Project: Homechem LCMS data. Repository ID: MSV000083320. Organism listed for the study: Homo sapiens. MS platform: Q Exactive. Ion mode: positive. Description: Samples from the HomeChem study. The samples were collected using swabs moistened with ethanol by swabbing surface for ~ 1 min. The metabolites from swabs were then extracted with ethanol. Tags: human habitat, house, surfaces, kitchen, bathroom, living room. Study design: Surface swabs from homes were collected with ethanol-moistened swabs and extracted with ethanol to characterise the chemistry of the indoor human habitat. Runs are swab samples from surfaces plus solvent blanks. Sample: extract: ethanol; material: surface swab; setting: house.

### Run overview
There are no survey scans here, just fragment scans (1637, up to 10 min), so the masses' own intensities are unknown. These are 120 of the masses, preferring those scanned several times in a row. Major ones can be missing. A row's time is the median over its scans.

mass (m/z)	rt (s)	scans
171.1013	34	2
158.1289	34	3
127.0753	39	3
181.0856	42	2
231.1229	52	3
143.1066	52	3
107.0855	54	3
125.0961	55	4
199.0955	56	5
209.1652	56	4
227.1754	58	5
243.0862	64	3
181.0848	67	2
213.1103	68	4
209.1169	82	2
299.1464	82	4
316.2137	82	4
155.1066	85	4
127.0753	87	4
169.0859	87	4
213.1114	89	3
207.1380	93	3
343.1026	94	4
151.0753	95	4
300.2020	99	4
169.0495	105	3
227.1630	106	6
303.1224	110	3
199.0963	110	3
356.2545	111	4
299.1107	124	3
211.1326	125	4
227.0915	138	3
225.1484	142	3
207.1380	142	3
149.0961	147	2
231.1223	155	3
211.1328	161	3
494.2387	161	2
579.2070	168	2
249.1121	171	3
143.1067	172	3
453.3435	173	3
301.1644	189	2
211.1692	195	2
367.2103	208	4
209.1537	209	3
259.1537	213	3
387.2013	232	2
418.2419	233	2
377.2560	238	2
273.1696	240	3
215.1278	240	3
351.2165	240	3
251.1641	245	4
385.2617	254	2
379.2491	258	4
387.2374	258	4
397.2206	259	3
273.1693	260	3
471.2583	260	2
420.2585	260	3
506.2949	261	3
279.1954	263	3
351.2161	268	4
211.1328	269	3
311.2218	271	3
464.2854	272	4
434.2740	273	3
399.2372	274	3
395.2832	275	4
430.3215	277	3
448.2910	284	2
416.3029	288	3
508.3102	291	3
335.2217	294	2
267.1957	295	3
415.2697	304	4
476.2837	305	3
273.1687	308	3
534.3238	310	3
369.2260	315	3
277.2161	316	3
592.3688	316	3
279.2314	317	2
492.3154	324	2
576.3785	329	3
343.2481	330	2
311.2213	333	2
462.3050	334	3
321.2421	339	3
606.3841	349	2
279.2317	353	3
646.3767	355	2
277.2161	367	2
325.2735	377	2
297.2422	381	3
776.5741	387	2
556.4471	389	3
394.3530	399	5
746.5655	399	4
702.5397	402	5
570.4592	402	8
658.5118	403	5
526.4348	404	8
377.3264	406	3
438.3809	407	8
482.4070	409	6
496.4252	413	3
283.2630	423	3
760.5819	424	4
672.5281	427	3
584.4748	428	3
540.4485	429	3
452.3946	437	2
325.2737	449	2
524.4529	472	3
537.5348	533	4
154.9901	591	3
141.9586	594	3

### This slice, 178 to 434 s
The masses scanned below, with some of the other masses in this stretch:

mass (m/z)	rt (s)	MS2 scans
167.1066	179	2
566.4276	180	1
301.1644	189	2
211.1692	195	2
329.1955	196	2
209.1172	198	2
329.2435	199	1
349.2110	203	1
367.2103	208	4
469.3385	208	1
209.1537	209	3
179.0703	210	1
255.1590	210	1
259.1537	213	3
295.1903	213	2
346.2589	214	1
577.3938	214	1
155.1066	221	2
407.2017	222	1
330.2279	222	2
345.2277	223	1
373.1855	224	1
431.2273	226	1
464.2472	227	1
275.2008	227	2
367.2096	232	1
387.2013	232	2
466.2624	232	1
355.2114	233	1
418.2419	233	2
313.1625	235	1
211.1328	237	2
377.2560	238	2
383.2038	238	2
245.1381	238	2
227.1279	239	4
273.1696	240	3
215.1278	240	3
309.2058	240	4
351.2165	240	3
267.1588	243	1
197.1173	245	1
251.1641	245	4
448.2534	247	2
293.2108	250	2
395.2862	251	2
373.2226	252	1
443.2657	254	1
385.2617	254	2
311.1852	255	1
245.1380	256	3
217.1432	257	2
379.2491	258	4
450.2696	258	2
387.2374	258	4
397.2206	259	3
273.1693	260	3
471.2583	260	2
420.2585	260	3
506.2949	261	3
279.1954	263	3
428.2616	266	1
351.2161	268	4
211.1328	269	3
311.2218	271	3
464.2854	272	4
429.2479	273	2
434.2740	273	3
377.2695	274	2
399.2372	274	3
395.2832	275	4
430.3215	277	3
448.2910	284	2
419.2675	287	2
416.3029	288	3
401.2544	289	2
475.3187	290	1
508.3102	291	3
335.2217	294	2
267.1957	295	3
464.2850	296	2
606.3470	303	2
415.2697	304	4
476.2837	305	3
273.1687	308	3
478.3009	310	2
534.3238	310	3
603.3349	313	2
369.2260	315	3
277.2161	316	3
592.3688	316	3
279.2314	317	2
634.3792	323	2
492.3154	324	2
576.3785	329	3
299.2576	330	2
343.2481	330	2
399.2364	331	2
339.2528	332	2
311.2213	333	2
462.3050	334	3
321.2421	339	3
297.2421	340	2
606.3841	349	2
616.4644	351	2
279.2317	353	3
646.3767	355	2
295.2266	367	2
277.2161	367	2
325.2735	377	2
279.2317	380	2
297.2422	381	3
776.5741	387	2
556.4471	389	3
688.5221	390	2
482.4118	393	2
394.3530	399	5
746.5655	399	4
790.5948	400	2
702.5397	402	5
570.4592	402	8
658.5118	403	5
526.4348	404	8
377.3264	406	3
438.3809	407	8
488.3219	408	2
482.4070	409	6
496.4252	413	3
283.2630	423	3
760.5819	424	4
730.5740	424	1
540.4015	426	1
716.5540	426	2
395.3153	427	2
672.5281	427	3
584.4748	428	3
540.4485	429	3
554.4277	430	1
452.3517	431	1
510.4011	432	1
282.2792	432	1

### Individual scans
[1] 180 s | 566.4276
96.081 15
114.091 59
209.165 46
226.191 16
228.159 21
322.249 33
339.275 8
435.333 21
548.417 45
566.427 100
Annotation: Tentatively O=C1CCCCCNC(=O)CCCCCNC(=O)CCCCCNC(=O)CCCCCNC(=O)CCCCCN1 (C30H55N5O5, [M+H]+). Confidence 0.58.
Peak formulas, by exact mass: 566.427 C30H56N5O5+ (precursor) | 548.417 C30H54N5O4+ | 435.333 C24H43N4O3+ | 339.275 C18H35N4O2+ | 322.249 C18H32N3O2+ | 228.159 C12H22NO3+ | 226.191 C12H24N3O+ | 209.165 C12H21N2O+ | 114.091 C6H12NO+ | 96.081 C6H10N+
Possible structures for C30H55N5O5 [M+H]+ (probability): O=C1CCCCCNC(=O)CCCCCNC(=O)CCCCCNC(=O)CCCCCNC(=O)CCCCCN1: 58% | none of these: 42%

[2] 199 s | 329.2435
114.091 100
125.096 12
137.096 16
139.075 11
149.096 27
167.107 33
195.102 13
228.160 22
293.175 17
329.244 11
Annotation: Ion C17H33N2O4+, likely [M+H]+ of C17H32N2O4; structure open. Confidence 0.79.
Peak formulas, by exact mass: 329.244 C17H33N2O4+ (precursor) | 228.160 C12H22NO3+ | 167.107 C10H15O2+ | 149.096 C10H13O+ | 139.075 C8H11O2+ | 137.096 C9H13O+ | 114.091 C6H12NO+
Possible structures for C17H32N2O4 [M+H]+ (probability): CC(=O)NCCCCNC(=O)CCCCCCCCCC(=O)O (in silico): 11% | none of these: 89%

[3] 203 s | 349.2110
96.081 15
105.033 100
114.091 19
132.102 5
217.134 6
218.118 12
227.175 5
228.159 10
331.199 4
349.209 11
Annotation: Best ion formula, uncertain: C19H29N2O4+. Confidence 0.61.
Peak formulas, by exact mass: 349.209 C19H29N2O4+ (precursor) | 228.159 C12H22NO3+ | 227.175 C12H23N2O2+ | 218.118 C13H16NO2+ | 217.134 C13H17N2O+ | 132.102 C6H14NO2+ | 114.091 C6H12NO+ | 105.033 C7H5O+ | 96.081 C6H10N+

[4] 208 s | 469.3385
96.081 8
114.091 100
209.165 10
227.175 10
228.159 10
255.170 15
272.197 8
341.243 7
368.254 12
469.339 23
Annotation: Ion C24H45N4O5+, likely [M+H]+ of C24H44N4O5; structure open. Confidence 0.89. Class: Fatty Acyls.
Peak formulas, by exact mass: 469.339 C24H45N4O5+ (precursor) | 368.254 C19H34N3O4+ | 341.243 C18H33N2O4+ | 272.197 C13H26N3O3+ | 255.170 C13H23N2O3+ | 228.159 C12H22NO3+ | 227.175 C12H23N2O2+ | 209.165 C12H21N2O+ | 114.091 C6H12NO+ | 96.081 C6H10N+
Possible structures for C24H44N4O5 [M+H]+ (probability): CC(=O)CCCC(=O)NCCCCCC(=O)NCCCCCC(=O)NCCCCCC(N)=O (in silico): 12% | none of these: 88%

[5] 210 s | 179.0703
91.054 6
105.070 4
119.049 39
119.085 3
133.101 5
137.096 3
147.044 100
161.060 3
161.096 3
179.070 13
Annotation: Tentatively Methyl 4-hydroxycinnamate, COC(=O)C=Cc1ccc(O)cc1 or a related isomer (C10H10O3, [M+H]+). Confidence 0.53.
Peak formulas, by exact mass: 179.070 C10H11O3+ (precursor) | 147.044 C9H7O2+ | 119.049 C8H7O+ | 105.070 C8H9+ | 91.054 C7H7+
Possible structures for C10H10O3 [M+H]+ (probability): Methyl 4-hydroxycinnamate, COC(=O)C=Cc1ccc(O)cc1: 19% | Coniferyl aldehyde, COc1cc(C=CC=O)ccc1O: 7% | none of these: 74%

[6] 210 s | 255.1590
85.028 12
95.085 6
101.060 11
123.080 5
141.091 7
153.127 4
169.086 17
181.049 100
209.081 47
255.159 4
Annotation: Ion C14H23O4+, likely [M+H]+ of C14H22O4; structure open. Much of the strong signal is not assigned to this ion.

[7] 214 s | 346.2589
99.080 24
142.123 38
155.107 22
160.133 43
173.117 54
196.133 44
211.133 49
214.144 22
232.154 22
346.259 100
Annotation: Ion C18H36NO5+, likely [M+H]+ of C18H35NO5; structure open. Confidence 0.89.
Peak formulas, by exact mass: 346.259 C18H36NO5+ (precursor) | 232.154 C11H22NO4+ | 214.144 C11H20NO3+ | 173.117 C9H17O3+ | 160.133 C8H18NO2+ | 155.107 C9H15O2+ | 142.123 C8H16NO+ | 99.080 C6H11O+

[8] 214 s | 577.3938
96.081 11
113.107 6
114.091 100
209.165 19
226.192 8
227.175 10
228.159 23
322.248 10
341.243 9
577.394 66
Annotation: Ion C29H54N4NaO6+, likely [M+Na]+ of C29H54N4O6; structure open. Another ion of the same compound would help confirm this. Confidence 0.86.
Peak formulas, by exact mass: 577.394 C29H54N4NaO6+ (precursor) | 228.159 C12H22NO3+ | 227.175 C12H23N2O2+ | 226.192 C12H24N3O+ | 209.165 C12H21N2O+ | 114.091 C6H12NO+ | 113.107 C6H13N2+ | 96.081 C6H10N+

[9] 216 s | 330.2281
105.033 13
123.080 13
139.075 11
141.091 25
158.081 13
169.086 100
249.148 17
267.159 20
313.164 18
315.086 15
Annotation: Ion C17H32NO5+, likely [M+NH4]+ of C17H28O5; structure open. Confidence 0.76.
Peak formulas, by exact mass: 267.159 C15H23O4+ | 249.148 C15H21O3+ | 169.086 C9H13O3+ | 158.081 C7H12NO3+ | 141.091 C8H13O2+ | 139.075 C8H11O2+ | 123.080 C8H11O+ | 105.033 C7H5O+

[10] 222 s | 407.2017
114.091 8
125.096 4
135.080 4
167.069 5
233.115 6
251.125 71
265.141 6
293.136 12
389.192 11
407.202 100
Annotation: Best ion formula, uncertain: C20H32NaO7+. This scan alone may not settle the call. Confidence 0.53.
Peak formulas, by exact mass: 407.202 C20H32NaO7+ (precursor) | 389.192 C20H30NaO6+ | 293.136 C14H22NaO5+ | 265.141 C13H22NaO4+ | 251.125 C12H20NaO4+ | 233.115 C12H18NaO3+ | 167.069 C7H12NaO3+

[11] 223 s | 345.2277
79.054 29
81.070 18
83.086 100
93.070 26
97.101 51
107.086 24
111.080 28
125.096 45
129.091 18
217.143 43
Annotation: Best ion formula, uncertain: C18H33O6+.
Peak formulas, by exact mass: 217.143 C11H21O4+ | 129.091 C7H13O2+ | 111.080 C7H11O+ | 107.086 C8H11+ | 97.101 C7H13+ | 93.070 C7H9+ | 83.086 C6H11+ | 81.070 C6H9+ | 79.054 C6H7+

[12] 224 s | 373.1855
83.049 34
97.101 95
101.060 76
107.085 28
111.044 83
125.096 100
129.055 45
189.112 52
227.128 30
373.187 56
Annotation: Best ion formula, uncertain: C18H29O8+. Another ion of the same compound would help confirm this. Confidence 0.81.
Peak formulas, by exact mass: 373.187 C18H29O8+ (precursor) | 227.128 C12H19O4+ | 189.112 C9H17O4+ | 129.055 C6H9O3+ | 111.044 C6H7O2+ | 107.085 C8H11+ | 101.060 C5H9O2+ | 97.101 C7H13+ | 83.049 C5H7O+

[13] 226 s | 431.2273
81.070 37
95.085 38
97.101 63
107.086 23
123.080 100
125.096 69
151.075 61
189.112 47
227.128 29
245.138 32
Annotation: Best ion formula, uncertain: C21H35O9+.
Peak formulas, by exact mass: 245.138 C12H21O5+ | 227.128 C12H19O4+ | 189.112 C9H17O4+ | 151.075 C9H11O2+ | 123.080 C8H11O+ | 107.086 C8H11+ | 97.101 C7H13+ | 95.085 C7H11+ | 81.070 C6H9+

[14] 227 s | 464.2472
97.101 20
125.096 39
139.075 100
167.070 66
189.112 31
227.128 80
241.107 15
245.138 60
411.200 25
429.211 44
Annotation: Best ion formula, uncertain: C21H38NO10+.
Peak formulas, by exact mass: 429.211 C21H33O9+ | 411.200 C21H31O8+ | 245.138 C12H21O5+ | 241.107 C12H17O5+ | 227.128 C12H19O4+ | 189.112 C9H17O4+ | 167.070 C9H11O3+ | 139.075 C8H11O2+ | 97.101 C7H13+

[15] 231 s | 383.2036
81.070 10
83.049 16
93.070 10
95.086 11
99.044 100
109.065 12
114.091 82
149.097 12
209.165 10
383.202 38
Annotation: Best ion formula, uncertain: C18H32NaO7+. Another ion of the same compound would help confirm this. Confidence 0.76.
Peak formulas, by exact mass: 383.202 C18H32NaO7+ (precursor) | 149.097 C10H13O+ | 109.065 C7H9O+ | 99.044 C5H7O2+ | 95.086 C7H11+ | 93.070 C7H9+ | 83.049 C5H7O+ | 81.070 C6H9+

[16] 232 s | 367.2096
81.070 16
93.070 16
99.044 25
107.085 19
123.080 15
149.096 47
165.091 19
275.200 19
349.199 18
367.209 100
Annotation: Precursor loses H2O to 349.199. Small ions: 149.096 C10H13O+, 123.080 C8H11O+, 107.085 C8H11+, 99.044 C5H7O2+, 93.070 C7H9+, 81.070 C6H9+.

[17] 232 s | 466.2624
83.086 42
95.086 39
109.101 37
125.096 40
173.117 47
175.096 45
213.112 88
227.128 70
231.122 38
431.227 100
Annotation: Best ion formula, uncertain: C21H40NO10+.
Peak formulas, by exact mass: 431.227 C21H35O9+ | 231.122 C11H19O5+ | 227.128 C12H19O4+ | 213.112 C11H17O4+ | 175.096 C8H15O4+ | 173.117 C9H17O3+ | 109.101 C8H13+ | 95.086 C7H11+ | 83.086 C6H11+

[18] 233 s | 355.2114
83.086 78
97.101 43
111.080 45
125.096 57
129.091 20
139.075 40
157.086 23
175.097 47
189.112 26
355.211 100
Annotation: Best ion formula, uncertain: C19H31O6+. Confidence 0.88.
Peak formulas, by exact mass: 355.211 C19H31O6+ (precursor) | 189.112 C9H17O4+ | 175.097 C8H15O4+ | 157.086 C8H13O3+ | 139.075 C8H11O2+ | 129.091 C7H13O2+ | 111.080 C7H11O+ | 97.101 C7H13+ | 83.086 C6H11+

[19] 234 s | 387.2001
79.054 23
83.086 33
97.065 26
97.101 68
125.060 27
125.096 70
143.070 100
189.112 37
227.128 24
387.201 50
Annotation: Ion C19H31O8+, likely [M+H]+ of C19H30O8; structure open. Confidence 0.78.
Peak formulas, by exact mass: 387.201 C19H31O8+ (precursor) | 227.128 C12H19O4+ | 189.112 C9H17O4+ | 143.070 C7H11O3+ | 125.060 C7H9O2+ | 97.101 C7H13+ | 97.065 C6H9O+ | 83.086 C6H11+ | 79.054 C6H7+

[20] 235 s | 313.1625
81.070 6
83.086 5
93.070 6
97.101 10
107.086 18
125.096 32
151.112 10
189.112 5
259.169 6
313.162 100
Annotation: Small ions: 151.112 C10H15O+, 107.086 C8H11+, 97.101 C7H13+, 93.070 C7H9+, 83.086 C6H11+, 81.070 C6H9+.

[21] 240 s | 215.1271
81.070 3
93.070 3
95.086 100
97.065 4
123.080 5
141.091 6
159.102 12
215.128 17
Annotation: Ion C11H19O4+, likely [M+H]+ of C11H18O4; structure open. Confidence 0.90.
Peak formulas, by exact mass: 215.128 C11H19O4+ (precursor) | 159.102 C8H15O3+ | 141.091 C8H13O2+ | 123.080 C8H11O+ | 95.086 C7H11+

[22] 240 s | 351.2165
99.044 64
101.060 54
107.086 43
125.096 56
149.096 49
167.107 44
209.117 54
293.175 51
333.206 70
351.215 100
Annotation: The ion is C20H31O5+. Confidence 1.00.
Peak formulas, by exact mass: 351.215 C20H31O5+ (precursor) | 333.206 C20H29O4+ | 293.175 C17H25O4+ | 209.117 C12H17O3+ | 167.107 C10H15O2+ | 149.096 C10H13O+ | 107.086 C8H11+ | 101.060 C5H9O2+ | 99.044 C5H7O2+

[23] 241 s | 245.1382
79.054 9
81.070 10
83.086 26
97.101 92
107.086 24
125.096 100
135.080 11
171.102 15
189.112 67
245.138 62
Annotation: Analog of Diethyl 2-methyl-3-oxosuccinate (CCOC(=O)C(=O)C(C)C(=O)OCC); mass difference +42.0470, +C3H6. Formula C12H20O5, [M+H]+. Treat the relationship as a lead only.
Peak formulas, by exact mass: 245.138 C12H21O5+ (precursor) | 189.112 C9H17O4+ | 171.102 C9H15O3+ | 107.086 C8H11+ | 97.101 C7H13+ | 83.086 C6H11+ | 81.070 C6H9+ | 79.054 C6H7+

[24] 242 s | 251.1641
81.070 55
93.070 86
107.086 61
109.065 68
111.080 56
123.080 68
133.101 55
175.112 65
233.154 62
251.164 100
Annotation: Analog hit: Dihydroartemisinin | CC1CCC2C(C)C(O)OC3OC4(C)CCC1C32OO4 | [M+H-2H2O]+ | delta +2.0157 | +H2. Ion formula C15H23O3+. The formula is firmer than the structure.
Peak formulas, by exact mass: 251.164 C15H23O3+ (precursor) | 233.154 C15H21O2+ | 175.112 C12H15O+ | 133.101 C10H13+ | 123.080 C8H11O+ | 111.080 C7H11O+ | 109.065 C7H9O+ | 107.086 C8H11+ | 93.070 C7H9+ | 81.070 C6H9+

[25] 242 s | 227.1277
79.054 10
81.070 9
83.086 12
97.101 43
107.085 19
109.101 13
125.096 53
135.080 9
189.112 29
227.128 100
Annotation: The ion is C12H19O4+. Confidence 1.00.
Peak formulas, by exact mass: 227.128 C12H19O4+ (precursor) | 189.112 C9H17O4+ | 109.101 C8H13+ | 107.085 C8H11+ | 97.101 C7H13+ | 83.086 C6H11+ | 81.070 C6H9+ | 79.054 C6H7+

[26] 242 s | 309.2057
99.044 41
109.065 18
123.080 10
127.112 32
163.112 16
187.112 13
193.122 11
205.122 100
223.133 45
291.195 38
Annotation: The ion is C18H29O4+. Confidence 0.99.
Peak formulas, by exact mass: 291.195 C18H27O3+ | 223.133 C13H19O3+ | 205.122 C13H17O2+ | 193.122 C12H17O2+ | 163.112 C11H15O+ | 127.112 C8H15O+ | 123.080 C8H11O+ | 109.065 C7H9O+ | 99.044 C5H7O2+

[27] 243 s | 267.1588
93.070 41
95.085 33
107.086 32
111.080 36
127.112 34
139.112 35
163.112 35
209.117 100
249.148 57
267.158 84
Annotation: The ion is C15H23O4+. Confidence 1.00.
Peak formulas, by exact mass: 267.158 C15H23O4+ (precursor) | 249.148 C15H21O3+ | 209.117 C12H17O3+ | 163.112 C11H15O+ | 139.112 C9H15O+ | 127.112 C8H15O+ | 111.080 C7H11O+ | 107.086 C8H11+ | 95.085 C7H11+ | 93.070 C7H9+

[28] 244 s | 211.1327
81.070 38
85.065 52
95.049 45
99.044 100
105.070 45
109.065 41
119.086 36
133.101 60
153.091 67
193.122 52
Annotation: The ion is C12H19O3+. Confidence 1.00.
Peak formulas, by exact mass: 193.122 C12H17O2+ | 153.091 C9H13O2+ | 133.101 C10H13+ | 119.086 C9H11+ | 109.065 C7H9O+ | 105.070 C8H9+ | 99.044 C5H7O2+ | 95.049 C6H7O+ | 85.065 C5H9O+ | 81.070 C6H9+

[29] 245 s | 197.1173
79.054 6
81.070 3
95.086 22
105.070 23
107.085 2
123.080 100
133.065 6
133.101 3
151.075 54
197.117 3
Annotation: The ion is C11H17O3+. Confidence 1.00.
Peak formulas, by exact mass: 197.117 C11H17O3+ (precursor) | 151.075 C9H11O2+ | 133.065 C9H9O+ | 123.080 C8H11O+ | 105.070 C8H9+ | 95.086 C7H11+ | 79.054 C6H7+

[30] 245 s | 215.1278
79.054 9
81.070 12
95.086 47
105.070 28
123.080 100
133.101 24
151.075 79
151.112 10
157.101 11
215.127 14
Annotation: The ion is C11H19O4+. Confidence 1.00.
Peak formulas, by exact mass: 215.127 C11H19O4+ (precursor) | 151.112 C10H15O+ | 151.075 C9H11O2+ | 133.101 C10H13+ | 123.080 C8H11O+ | 105.070 C8H9+ | 95.086 C7H11+ | 81.070 C6H9+ | 79.054 C6H7+

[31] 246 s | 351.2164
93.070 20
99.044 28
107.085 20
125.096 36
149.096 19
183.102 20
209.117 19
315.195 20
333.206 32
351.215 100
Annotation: The ion is C20H31O5+. Confidence 1.00.
Peak formulas, by exact mass: 351.215 C20H31O5+ (precursor) | 333.206 C20H29O4+ | 315.195 C20H27O3+ | 209.117 C12H17O3+ | 183.102 C10H15O3+ | 149.096 C10H13O+ | 107.085 C8H11+ | 99.044 C5H7O2+ | 93.070 C7H9+

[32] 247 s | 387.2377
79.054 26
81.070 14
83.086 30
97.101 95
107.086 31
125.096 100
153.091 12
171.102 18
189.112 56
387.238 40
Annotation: The ion is C20H35O7+. Confidence 1.00.
Peak formulas, by exact mass: 387.238 C20H35O7+ (precursor) | 189.112 C9H17O4+ | 171.102 C9H15O3+ | 153.091 C9H13O2+ | 107.086 C8H11+ | 97.101 C7H13+ | 83.086 C6H11+ | 81.070 C6H9+ | 79.054 C6H7+

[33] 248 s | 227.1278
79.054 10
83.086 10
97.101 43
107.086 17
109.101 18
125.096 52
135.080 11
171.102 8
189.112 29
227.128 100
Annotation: The ion is C12H19O4+. May be an in-source fragment. Confidence 1.00.
Peak formulas, by exact mass: 227.128 C12H19O4+ (precursor) | 189.112 C9H17O4+ | 171.102 C9H15O3+ | 109.101 C8H13+ | 107.086 C8H11+ | 97.101 C7H13+ | 83.086 C6H11+ | 79.054 C6H7+

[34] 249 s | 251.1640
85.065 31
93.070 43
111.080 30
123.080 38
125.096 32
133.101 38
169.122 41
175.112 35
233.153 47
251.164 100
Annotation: The ion is C15H23O3+. Confidence 1.00.
Peak formulas, by exact mass: 251.164 C15H23O3+ (precursor) | 233.153 C15H21O2+ | 175.112 C12H15O+ | 169.122 C10H17O2+ | 133.101 C10H13+ | 123.080 C8H11O+ | 111.080 C7H11O+ | 93.070 C7H9+ | 85.065 C5H9O+

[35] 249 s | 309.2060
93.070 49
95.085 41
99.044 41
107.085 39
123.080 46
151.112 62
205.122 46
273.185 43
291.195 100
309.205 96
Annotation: The ion is C18H29O4+. Confidence 1.00.
Peak formulas, by exact mass: 309.205 C18H29O4+ (precursor) | 291.195 C18H27O3+ | 273.185 C18H25O2+ | 205.122 C13H17O2+ | 151.112 C10H15O+ | 123.080 C8H11O+ | 107.085 C8H11+ | 99.044 C5H7O2+ | 95.085 C7H11+ | 93.070 C7H9+

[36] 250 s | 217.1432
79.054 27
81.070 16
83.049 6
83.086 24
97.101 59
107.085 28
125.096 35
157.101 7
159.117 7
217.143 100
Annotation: The ion is C11H21O4+. May be an in-source fragment. Confidence 1.00.
Peak formulas, by exact mass: 217.143 C11H21O4+ (precursor) | 107.085 C8H11+ | 97.101 C7H13+ | 83.086 C6H11+ | 83.049 C5H7O+ | 81.070 C6H9+ | 79.054 C6H7+

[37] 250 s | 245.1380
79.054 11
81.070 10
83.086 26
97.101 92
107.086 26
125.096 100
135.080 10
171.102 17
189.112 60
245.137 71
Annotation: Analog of Diethyl 2-methyl-3-oxosuccinate (CCOC(=O)C(=O)C(C)C(=O)OCC); mass difference +42.0470, +C3H6. Ion C12H21O5+, neutral C12H20O5. The link is tentative.
Peak formulas, by exact mass: 245.137 C12H21O5+ (precursor) | 189.112 C9H17O4+ | 171.102 C9H15O3+ | 107.086 C8H11+ | 97.101 C7H13+ | 83.086 C6H11+ | 81.070 C6H9+ | 79.054 C6H7+

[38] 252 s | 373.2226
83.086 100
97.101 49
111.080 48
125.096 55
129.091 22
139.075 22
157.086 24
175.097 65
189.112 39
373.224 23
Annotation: Best ion formula, uncertain: C19H33O7+. Another ion of the same compound would help confirm this. Confidence 0.70.
Peak formulas, by exact mass: 373.224 C19H33O7+ (precursor) | 189.112 C9H17O4+ | 175.097 C8H15O4+ | 157.086 C8H13O3+ | 139.075 C8H11O2+ | 129.091 C7H13O2+ | 111.080 C7H11O+ | 97.101 C7H13+ | 83.086 C6H11+

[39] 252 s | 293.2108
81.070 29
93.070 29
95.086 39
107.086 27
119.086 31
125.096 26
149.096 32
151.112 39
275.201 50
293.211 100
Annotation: The ion is C18H29O3+. Confidence 1.00. Class: Fatty Acyls.
Peak formulas, by exact mass: 293.211 C18H29O3+ (precursor) | 275.201 C18H27O2+ | 151.112 C10H15O+ | 149.096 C10H13O+ | 119.086 C9H11+ | 107.086 C8H11+ | 95.086 C7H11+ | 93.070 C7H9+ | 81.070 C6H9+

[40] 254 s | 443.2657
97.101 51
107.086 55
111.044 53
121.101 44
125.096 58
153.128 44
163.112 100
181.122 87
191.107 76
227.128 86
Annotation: Ion C23H39O8+, likely [M+H]+ of C23H38O8; structure open. This scan alone may not settle the call. Confidence 0.82.
Peak formulas, by exact mass: 227.128 C12H19O4+ | 191.107 C12H15O2+ | 181.122 C11H17O2+ | 163.112 C11H15O+ | 153.128 C10H17O+ | 121.101 C9H13+ | 111.044 C6H7O2+ | 107.086 C8H11+ | 97.101 C7H13+

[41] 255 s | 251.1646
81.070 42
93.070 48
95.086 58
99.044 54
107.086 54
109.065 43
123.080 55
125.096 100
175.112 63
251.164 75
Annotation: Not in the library, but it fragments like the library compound (CC1=C(CO)C2(C)CCCC(C)(C)C2C(=O)C1) offset by +13.9793 = +O -H2. That gives C15H22O3 ([M+H]+). The formula is firmer than the structure.
Peak formulas, by exact mass: 251.164 C15H23O3+ (precursor) | 175.112 C12H15O+ | 123.080 C8H11O+ | 109.065 C7H9O+ | 107.086 C8H11+ | 95.086 C7H11+ | 93.070 C7H9+ | 81.070 C6H9+

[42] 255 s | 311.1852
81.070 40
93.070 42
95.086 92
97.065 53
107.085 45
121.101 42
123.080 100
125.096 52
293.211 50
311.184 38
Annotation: Best ion formula, uncertain: C17H27O5+. Confidence 0.78.
Peak formulas, by exact mass: 311.184 C17H27O5+ (precursor) | 123.080 C8H11O+ | 121.101 C9H13+ | 107.085 C8H11+ | 97.065 C6H9O+ | 95.086 C7H11+ | 93.070 C7H9+ | 81.070 C6H9+

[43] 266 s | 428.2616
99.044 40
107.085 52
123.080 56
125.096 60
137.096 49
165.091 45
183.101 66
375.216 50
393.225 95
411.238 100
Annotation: Precursor loses H2O + NH3 to 393.225. Small ions: 123.080 C8H11O+, 107.085 C8H11+, 99.044 C5H7O2+.

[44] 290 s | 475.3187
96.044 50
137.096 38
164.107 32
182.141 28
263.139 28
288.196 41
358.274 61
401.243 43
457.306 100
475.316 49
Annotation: Small ions: 164.107 C10H14NO+, 137.096 C9H13O+, 96.044 C5H6NO+. Formula candidates: C27H43N2O5+, score 0.28.

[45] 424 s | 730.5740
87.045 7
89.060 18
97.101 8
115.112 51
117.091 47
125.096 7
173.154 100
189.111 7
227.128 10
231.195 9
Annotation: Formula candidates: C41H81NO7P+, score 0.85. If right, neutral C41H80NO7P, [M+H]+. Assuming C41H81NO7P+: fragments: 231.195 C13H27O3+, 227.128 C12H19O4+, 189.111 C9H17O4+, 173.154 C10H21O2+, 117.091 C6H13O2+, 115.112 C7H15O+, 97.101 C7H13+, 87.045 C4H7O2+.

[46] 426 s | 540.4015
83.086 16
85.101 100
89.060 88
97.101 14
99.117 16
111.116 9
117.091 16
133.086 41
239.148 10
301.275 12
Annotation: Best ion formula, uncertain: C32H55NNaO4+. Another ion of the same compound would help confirm this. Confidence 0.53.
Peak formulas, by exact mass: 301.275 C18H37O3+ | 117.091 C6H13O2+ | 111.116 C8H15+ | 99.117 C7H15+ | 97.101 C7H13+ | 85.101 C6H13+ | 83.086 C6H11+

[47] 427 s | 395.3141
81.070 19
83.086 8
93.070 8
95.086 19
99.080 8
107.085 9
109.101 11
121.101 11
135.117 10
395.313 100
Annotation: Small ions: 135.117 C10H15+, 121.101 C9H13+, 109.101 C8H13+, 107.085 C8H11+, 99.080 C6H11O+, 95.086 C7H11+, 93.070 C7H9+, 83.086 C6H11+, 81.070 C6H9+. Formula candidates: C24H43O4+, score 0.43.

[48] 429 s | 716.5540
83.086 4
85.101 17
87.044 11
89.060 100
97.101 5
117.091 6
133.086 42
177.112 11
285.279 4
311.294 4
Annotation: Tentatively CCCCCCCCCCCCCCOCCOCCOCCOCCOCCOCCOCCOCCOCCOCCOCCO or a related isomer (C36H74O12, [M+NH4]+). Confidence 0.69. Class: Organooxygen compounds.
Peak formulas, by exact mass: 177.112 C8H17O4+ | 133.086 C6H13O3+ | 117.091 C6H13O2+ | 97.101 C7H13+ | 89.060 C4H9O2+ | 87.044 C4H7O2+ | 85.101 C6H13+ | 83.086 C6H11+

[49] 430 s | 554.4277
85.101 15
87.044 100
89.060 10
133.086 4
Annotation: Tentatively CCCCCCCCCCCCOCCOCCOCCOCCOCCOCCOCCOC(C)=O or a related isomer (C28H56O9, [M+NH4]+). Confidence 0.52. Class: Carboxylic acids and derivatives.
Peak formulas, by exact mass: 133.086 C6H13O3+ | 89.060 C4H9O2+ | 87.044 C4H7O2+ | 85.101 C6H13+

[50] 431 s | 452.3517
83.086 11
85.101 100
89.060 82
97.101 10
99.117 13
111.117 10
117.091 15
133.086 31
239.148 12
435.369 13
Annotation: Small ions: 133.086 C6H13O3+, 117.091 C6H13O2+, 111.117 C8H15+, 99.117 C7H15+, 97.101 C7H13+, 89.060 C4H9O2+, 85.101 C6H13+, 83.086 C6H11+.

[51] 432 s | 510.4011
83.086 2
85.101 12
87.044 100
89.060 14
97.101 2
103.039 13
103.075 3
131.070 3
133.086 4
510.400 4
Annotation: Tentatively CCCCCCCCCCCCOCCOCCOCCOCCOCCOCCOC(C)=O or a related isomer (C26H52O8, [M+NH4]+). Confidence 0.55.
Peak formulas, by exact mass: 510.400 C26H56NO8+ (precursor) | 103.039 C4H7O3+ | 89.060 C4H9O2+ | 87.044 C4H7O2+ | 85.101 C6H13+

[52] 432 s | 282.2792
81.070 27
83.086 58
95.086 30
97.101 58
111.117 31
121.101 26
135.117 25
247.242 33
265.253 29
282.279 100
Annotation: A weak lead: FA 18:1 amide, C18H35NO, [M+H]+. Confidence 0.52.
Peak formulas, by exact mass: 282.279 C18H36NO+ (precursor) | 265.253 C18H33O+ | 247.242 C18H31+ | 135.117 C10H15+ | 121.101 C9H13+ | 111.117 C8H15+ | 97.101 C7H13+ | 95.086 C7H11+ | 83.086 C6H11+ | 81.070 C6H9+

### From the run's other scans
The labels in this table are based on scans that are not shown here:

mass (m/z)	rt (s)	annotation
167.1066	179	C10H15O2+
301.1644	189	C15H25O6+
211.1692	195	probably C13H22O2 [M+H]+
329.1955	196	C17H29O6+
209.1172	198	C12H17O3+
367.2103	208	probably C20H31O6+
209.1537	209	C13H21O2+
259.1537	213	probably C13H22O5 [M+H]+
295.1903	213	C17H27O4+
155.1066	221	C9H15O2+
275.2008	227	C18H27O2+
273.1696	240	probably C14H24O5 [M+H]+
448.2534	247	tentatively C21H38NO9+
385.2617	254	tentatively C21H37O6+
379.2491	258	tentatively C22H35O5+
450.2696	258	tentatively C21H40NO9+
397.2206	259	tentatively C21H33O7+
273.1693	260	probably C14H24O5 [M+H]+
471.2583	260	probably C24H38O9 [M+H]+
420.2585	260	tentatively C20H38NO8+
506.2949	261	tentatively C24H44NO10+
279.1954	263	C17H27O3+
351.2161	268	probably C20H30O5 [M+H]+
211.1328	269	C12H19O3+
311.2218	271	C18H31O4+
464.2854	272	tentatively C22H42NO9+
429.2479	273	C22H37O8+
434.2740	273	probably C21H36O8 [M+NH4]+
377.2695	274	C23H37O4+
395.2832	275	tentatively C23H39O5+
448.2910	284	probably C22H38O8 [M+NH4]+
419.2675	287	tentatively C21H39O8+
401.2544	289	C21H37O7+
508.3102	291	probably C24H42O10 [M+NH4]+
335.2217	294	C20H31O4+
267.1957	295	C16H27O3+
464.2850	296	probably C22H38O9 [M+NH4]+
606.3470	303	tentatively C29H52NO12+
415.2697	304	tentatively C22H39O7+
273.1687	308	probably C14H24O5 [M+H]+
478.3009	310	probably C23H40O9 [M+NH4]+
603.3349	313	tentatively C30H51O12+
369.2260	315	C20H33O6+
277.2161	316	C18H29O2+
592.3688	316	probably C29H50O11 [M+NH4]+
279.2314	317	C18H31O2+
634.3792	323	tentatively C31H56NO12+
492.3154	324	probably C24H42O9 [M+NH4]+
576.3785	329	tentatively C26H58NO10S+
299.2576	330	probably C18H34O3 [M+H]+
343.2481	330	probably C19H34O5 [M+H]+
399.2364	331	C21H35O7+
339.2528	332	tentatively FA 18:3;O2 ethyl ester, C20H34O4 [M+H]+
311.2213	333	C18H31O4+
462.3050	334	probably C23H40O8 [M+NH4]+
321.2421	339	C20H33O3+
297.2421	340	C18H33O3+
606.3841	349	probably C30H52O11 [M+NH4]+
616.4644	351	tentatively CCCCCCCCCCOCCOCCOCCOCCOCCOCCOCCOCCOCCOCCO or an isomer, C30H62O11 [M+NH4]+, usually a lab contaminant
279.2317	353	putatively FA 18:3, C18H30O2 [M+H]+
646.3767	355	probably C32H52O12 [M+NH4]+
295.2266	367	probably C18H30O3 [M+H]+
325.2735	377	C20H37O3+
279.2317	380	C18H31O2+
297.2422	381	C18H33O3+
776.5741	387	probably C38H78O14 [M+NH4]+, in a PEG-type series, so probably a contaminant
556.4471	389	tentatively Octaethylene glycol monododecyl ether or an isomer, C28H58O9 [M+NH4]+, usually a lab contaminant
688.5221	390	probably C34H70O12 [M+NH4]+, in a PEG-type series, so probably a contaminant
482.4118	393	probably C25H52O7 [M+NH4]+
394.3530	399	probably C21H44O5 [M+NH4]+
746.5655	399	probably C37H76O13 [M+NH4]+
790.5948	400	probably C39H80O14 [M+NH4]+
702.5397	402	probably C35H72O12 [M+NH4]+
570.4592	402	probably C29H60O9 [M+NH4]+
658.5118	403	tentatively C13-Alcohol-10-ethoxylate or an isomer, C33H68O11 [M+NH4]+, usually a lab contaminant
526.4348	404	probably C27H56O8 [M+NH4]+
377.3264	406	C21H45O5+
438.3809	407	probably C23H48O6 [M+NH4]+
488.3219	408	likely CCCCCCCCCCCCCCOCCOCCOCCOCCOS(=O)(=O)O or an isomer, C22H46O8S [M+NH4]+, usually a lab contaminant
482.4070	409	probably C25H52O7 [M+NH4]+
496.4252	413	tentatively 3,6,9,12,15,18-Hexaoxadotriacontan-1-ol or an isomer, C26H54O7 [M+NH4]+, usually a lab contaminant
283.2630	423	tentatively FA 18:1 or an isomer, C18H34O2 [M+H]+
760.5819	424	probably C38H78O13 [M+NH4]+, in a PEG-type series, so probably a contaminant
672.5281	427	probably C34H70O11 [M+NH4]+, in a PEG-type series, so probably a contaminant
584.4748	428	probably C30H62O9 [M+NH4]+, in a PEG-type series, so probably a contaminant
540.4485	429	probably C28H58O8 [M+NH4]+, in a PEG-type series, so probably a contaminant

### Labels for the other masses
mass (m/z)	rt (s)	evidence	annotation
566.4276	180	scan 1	tentatively O=C1CCCCCNC(=O)CCCCCNC(=O)CCCCCNC(=O)CCCCCNC(=O)CCCCCN1, C30H55N5O5 [M+H]+, usually a lab contaminant
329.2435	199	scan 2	probably C17H32N2O4 [M+H]+
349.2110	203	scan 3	tentatively C19H29N2O4+
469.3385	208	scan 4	probably C24H44N4O5 [M+H]+
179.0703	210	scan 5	tentatively Methyl 4-hydroxycinnamate or an isomer, C10H10O3 [M+H]+
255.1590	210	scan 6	probably C14H22O4 [M+H]+ (the spectrum may be mixed)
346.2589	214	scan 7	probably C18H35NO5 [M+H]+
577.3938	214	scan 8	probably C29H54N4O6 [M+Na]+
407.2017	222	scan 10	tentatively C20H32NaO7+
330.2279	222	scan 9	probably C17H28O5 [M+NH4]+
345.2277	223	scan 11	tentatively C18H33O6+
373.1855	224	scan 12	tentatively C18H29O8+
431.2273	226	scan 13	tentatively C21H35O9+
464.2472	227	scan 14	tentatively C21H38NO10+
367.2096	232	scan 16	unknown
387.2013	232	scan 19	probably C19H30O8 [M+H]+
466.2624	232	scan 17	tentatively C21H40NO10+
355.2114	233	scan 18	tentatively C19H31O6+
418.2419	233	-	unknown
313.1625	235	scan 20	unknown
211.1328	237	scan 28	C12H19O3+
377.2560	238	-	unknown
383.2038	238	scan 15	tentatively C18H32NaO7+
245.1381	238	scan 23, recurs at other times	probably C12H20O5 [M+H]+ (perhaps background, or a peak's tail)
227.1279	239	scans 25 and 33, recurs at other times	C12H19O4+ (perhaps background, or a peak's tail)
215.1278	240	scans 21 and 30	probably C11H18O4 [M+H]+
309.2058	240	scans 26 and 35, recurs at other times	C18H29O4+ (perhaps background, or a peak's tail)
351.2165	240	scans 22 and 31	C20H31O5+
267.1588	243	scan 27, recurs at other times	C15H23O4+ (perhaps background, or a peak's tail)
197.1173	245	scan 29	C11H17O3+
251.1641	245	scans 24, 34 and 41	probably C15H22O3 [M+H]+
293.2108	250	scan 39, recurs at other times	C18H29O3+ (perhaps background, or a peak's tail)
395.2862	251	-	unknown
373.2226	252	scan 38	tentatively C19H33O7+
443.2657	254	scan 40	probably C23H38O8 [M+H]+
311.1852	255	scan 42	tentatively C17H27O5+
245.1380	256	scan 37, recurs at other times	C12H21O5+ (perhaps background, or a peak's tail)
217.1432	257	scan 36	C11H21O4+
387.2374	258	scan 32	C20H35O7+
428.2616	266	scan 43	unknown
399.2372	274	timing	probably [M+H-H2O]+ of the molecule that gives 434.2740 (C21H36O8)
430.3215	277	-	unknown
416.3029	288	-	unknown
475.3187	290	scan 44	unknown
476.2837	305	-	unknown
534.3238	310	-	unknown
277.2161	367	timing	probably [M+H-H2O]+ of the molecule that gives 295.2266 (C18H30O3)
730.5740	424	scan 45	unknown
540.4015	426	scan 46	tentatively C32H55NNaO4+
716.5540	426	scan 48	tentatively CCCCCCCCCCCCCCOCCOCCOCCOCCOCCOCCOCCOCCOCCOCCOCCO or an isomer, C36H74O12 [M+NH4]+, usually a lab contaminant
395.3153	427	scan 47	unknown
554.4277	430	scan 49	tentatively CCCCCCCCCCCCOCCOCCOCCOCCOCCOCCOCCOC(C)=O or an isomer, C28H56O9 [M+NH4]+, usually a lab contaminant
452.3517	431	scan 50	unknown
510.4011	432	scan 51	tentatively CCCCCCCCCCCCOCCOCCOCCOCCOCCOCCOC(C)=O or an isomer, C26H52O8 [M+NH4]+, usually a lab contaminant
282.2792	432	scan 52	tentatively FA 18:1 amide, C18H35NO [M+H]+, usually a lab contaminant

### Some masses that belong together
- At 273 s, 2 masses probably come from one molecule, C21H36O8: 434.2740 [M+NH4]+ and 399.2372 [M+H-H2O]+.
- At 367 s, 2 masses probably come from one molecule, C18H30O3: 295.2266 [M+H]+ and 277.2161 [M+H-H2O]+.